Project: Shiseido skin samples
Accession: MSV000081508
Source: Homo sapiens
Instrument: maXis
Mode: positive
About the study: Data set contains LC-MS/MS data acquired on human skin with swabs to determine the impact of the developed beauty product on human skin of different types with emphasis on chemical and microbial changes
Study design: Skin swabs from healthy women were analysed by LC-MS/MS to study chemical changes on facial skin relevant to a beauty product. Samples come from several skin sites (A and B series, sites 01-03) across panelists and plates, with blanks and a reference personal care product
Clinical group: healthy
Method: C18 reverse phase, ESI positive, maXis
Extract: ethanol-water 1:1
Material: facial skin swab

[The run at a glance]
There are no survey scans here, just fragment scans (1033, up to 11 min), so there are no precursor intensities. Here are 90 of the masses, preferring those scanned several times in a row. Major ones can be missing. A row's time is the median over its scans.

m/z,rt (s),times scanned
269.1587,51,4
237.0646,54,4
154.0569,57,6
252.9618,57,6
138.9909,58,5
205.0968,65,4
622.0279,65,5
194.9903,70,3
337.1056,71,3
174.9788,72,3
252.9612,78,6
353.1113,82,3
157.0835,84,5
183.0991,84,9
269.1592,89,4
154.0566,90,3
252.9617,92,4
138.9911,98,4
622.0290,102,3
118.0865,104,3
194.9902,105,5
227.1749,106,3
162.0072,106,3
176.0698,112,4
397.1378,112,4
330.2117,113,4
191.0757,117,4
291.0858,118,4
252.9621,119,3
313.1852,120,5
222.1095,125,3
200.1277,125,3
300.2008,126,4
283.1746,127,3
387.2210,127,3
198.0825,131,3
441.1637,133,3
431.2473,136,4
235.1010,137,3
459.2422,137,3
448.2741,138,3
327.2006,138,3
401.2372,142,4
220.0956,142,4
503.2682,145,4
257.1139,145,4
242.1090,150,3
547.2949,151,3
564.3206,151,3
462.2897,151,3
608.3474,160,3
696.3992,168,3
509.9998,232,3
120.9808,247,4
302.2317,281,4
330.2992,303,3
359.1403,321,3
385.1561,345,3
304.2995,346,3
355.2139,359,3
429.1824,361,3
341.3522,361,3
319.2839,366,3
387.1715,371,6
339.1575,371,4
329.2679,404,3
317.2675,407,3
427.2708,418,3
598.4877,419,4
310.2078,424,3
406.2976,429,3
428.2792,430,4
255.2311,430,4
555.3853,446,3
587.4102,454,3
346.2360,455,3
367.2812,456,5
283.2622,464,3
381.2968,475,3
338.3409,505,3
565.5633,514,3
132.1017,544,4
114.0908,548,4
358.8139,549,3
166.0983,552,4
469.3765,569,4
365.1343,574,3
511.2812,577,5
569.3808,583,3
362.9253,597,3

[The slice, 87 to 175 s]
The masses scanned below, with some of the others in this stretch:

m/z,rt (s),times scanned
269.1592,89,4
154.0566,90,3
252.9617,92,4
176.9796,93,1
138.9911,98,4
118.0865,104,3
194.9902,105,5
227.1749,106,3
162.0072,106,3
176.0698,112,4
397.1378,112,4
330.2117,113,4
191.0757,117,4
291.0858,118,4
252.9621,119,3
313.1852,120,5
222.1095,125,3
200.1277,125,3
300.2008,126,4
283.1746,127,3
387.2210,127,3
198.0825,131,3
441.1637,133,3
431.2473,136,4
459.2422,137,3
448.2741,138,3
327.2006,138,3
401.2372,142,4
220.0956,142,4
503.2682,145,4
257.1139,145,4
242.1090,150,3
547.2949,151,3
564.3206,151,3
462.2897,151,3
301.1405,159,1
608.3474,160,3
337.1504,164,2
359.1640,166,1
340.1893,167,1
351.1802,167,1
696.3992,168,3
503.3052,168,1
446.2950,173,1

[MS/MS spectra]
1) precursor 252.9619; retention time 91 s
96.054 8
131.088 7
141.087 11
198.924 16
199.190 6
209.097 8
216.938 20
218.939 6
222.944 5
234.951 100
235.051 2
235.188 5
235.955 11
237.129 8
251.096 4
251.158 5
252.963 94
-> Reads as inorganic or metal-containing ion. Confidence 0.80.

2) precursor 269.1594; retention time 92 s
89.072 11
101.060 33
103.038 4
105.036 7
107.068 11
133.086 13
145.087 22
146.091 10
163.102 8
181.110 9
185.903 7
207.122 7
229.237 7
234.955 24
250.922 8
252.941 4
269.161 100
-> The ion is C11H25O7+. A better scan would help confirm this.

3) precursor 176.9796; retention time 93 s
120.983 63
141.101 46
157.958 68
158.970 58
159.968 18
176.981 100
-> Best ion formula, uncertain: C6H2NaO5+. This ion alone may not settle the call.

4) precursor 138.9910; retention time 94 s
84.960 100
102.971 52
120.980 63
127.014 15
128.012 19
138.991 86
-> Likely calcium adduct ion: CaCH7O5+. Confidence 0.79.

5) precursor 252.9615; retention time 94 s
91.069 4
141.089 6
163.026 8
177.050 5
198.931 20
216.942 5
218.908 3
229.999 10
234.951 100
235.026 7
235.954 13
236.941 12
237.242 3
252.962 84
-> Reads as inorganic or metal-containing ion. Confidence 0.80.

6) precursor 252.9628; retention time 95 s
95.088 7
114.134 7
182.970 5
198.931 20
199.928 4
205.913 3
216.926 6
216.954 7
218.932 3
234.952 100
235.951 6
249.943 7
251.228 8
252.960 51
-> Reads as inorganic or metal-containing ion. Confidence 0.80.

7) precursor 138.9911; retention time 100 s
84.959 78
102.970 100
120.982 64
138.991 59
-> Likely calcium adduct ion: CaCH7O5+. Confidence 0.79.

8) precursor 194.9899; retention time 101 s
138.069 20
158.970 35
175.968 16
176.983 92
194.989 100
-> The ion is C6H4NaO6+. A better scan would help confirm this.

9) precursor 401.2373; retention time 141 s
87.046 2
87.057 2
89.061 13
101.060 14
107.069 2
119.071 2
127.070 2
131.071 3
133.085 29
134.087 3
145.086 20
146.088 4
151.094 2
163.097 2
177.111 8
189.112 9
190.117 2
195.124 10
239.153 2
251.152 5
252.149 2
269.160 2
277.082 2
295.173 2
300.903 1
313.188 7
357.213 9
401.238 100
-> Peaks explained: 145.086 C7H13O3+, 133.085 C6H13O3+. C17H37O10+; most likely C17H36O10 as [M+H]+. No structure assigned. Confidence 0.96.

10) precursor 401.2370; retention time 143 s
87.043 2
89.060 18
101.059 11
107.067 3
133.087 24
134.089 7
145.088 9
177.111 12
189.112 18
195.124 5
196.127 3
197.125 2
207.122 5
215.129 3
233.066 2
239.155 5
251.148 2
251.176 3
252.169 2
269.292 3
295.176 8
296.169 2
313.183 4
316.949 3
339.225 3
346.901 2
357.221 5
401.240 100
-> Assigned ions: 189.112 C9H17O4+, 133.087 C6H13O3+. C17H37O10+; most likely C17H36O10 as [M+H]+. No structure assigned. Confidence 0.94.

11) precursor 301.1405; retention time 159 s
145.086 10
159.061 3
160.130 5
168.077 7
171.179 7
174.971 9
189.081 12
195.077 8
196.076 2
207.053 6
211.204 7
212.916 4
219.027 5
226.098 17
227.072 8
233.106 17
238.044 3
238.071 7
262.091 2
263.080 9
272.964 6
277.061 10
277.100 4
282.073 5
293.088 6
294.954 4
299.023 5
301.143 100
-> Best ion formula, uncertain: C16H22NaO4+. This ion alone may not settle the call.

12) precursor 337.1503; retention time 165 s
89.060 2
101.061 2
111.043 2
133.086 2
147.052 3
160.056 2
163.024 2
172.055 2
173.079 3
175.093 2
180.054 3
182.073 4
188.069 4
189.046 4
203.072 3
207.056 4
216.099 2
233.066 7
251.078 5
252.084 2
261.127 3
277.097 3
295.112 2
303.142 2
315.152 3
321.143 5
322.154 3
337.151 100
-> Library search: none. Formula: undetermined. Low-mass fragments fit 101.061 C5H9O2+, 89.060 C4H9O2+. Commonly read as 89.060 (polyethylene glycol unit), though other structures fit.

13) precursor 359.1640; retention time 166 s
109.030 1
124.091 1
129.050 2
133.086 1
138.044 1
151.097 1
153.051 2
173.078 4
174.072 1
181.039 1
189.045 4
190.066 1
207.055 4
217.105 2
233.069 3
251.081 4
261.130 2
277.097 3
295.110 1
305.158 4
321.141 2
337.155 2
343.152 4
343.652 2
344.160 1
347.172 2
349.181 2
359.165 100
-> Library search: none. Formula: undetermined.

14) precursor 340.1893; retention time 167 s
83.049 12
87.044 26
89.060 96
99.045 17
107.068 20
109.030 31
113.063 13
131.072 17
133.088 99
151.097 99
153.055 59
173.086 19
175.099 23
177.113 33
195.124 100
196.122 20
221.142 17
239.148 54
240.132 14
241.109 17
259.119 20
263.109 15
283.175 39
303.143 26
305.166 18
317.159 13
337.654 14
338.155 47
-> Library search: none. Formula: undetermined. Low-mass fragments fit 89.060 C4H9O2+, 87.044 C4H7O2+. Commonly read as 89.060 (polyethylene glycol unit), though other structures fit.

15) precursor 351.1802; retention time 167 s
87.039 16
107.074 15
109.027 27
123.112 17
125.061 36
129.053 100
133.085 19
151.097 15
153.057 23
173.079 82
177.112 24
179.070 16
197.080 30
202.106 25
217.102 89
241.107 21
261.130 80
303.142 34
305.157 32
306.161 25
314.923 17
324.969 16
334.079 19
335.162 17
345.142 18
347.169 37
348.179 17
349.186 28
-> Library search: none. Formula: undetermined. Precursor loses CH3NO to 306.161.

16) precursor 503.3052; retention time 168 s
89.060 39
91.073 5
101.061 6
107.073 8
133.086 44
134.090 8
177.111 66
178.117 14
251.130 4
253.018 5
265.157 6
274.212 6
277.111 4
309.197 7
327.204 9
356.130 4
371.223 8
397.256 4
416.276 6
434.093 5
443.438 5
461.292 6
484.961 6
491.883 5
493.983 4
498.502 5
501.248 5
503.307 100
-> [M+H]+ of C22H46O12, probably undecaethylene glycol, OCCOCCOCCOCCOCCOCCOCCOCCOCCOCCOCCO. Confidence 0.85. Likely class: Organooxygen compounds.
Candidates for C22H46O12 [M+H]+, with the chance of each:
  undecaethylene glycol, OCCOCCOCCOCCOCCOCCOCCOCCOCCOCCOCCO (0.85)
  not listed (0.15)

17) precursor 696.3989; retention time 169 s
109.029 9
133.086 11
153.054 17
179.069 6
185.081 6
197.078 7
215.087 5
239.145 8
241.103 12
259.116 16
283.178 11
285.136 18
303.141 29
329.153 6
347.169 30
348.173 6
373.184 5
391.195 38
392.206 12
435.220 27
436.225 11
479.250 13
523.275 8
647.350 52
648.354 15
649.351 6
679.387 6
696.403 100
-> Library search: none. Formula: undetermined.

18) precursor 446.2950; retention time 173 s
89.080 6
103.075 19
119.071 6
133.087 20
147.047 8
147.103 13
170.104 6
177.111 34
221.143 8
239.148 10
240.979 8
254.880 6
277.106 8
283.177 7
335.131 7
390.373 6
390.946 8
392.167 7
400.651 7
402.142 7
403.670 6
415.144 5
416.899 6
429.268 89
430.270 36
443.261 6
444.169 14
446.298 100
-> The ion is C19H44NO10+. A better scan would help confirm this. Confidence 0.95.

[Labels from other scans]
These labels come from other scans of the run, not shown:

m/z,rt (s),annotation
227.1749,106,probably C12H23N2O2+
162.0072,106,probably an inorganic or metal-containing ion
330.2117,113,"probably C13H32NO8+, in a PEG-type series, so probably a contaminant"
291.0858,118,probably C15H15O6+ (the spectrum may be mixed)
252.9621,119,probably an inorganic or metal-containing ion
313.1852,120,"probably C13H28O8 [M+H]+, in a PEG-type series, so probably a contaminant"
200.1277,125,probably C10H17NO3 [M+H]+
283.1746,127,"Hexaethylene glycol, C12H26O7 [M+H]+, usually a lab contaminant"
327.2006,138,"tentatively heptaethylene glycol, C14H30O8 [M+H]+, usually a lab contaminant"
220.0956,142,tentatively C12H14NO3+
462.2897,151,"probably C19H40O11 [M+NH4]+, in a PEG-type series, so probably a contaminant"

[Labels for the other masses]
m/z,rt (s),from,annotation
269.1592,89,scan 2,probably C11H25O7+
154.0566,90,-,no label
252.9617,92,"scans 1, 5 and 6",probably an inorganic or metal-containing ion
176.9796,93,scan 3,tentatively C6H2NaO5+
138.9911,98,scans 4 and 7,probably a calcium adduct ion
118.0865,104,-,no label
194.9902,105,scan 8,probably C6H4NaO6+
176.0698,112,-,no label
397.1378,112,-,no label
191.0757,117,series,"likely a PEG-type polymer or detergent, one of a series with steps of C2H4O"
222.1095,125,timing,probably [M+Na]+ of the molecule that gives 200.1277 (C10H17NO3)
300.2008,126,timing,"probably [M+NH4]+ of the molecule that gives 283.1746 (Hexaethylene glycol), usually a lab contaminant"
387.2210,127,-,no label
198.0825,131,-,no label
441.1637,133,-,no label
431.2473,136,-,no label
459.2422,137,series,"likely a PEG-type polymer or detergent, one of a series with steps of C2H4O"
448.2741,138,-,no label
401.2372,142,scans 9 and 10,"probably C17H36O10 [M+H]+, in a PEG-type series, so probably a contaminant"
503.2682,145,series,"likely a PEG-type polymer or detergent, one of a series with steps of C2H4O"
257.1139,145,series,"likely a PEG-type polymer or detergent, one of a series with steps of C2H4O"
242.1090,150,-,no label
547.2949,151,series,"likely a PEG-type polymer or detergent, one of a series with steps of C2H4O"
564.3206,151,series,"likely a PEG-type polymer or detergent, one of a series with steps of C2H4O"
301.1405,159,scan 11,"tentatively C16H22NaO4+, in a PEG-type series, so probably a contaminant"
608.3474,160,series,"likely a PEG-type polymer or detergent, one of a series with steps of C2H4O"
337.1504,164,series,"likely a PEG-type polymer or detergent, one of a series with steps of C2H4O"
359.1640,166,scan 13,no label
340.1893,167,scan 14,no label
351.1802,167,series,"likely a PEG-type polymer or detergent, one of a series with steps of C2H4O"
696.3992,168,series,"likely a PEG-type polymer or detergent, one of a series with steps of C2H4O"
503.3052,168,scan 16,"likely undecaethylene glycol, C22H46O12 [M+H]+, usually a lab contaminant"
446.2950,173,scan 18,probably C19H44NO10+

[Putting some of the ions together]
- At 125 s, 2 masses probably come from one molecule, C10H17NO3: 200.1277 [M+H]+ and 222.1095 [M+Na]+.
- At 127 s, 2 masses probably come from one molecule, Hexaethylene glycol (C12H26O7), usually a lab contaminant: 283.1746 [M+H]+ and 300.2008 [M+NH4]+.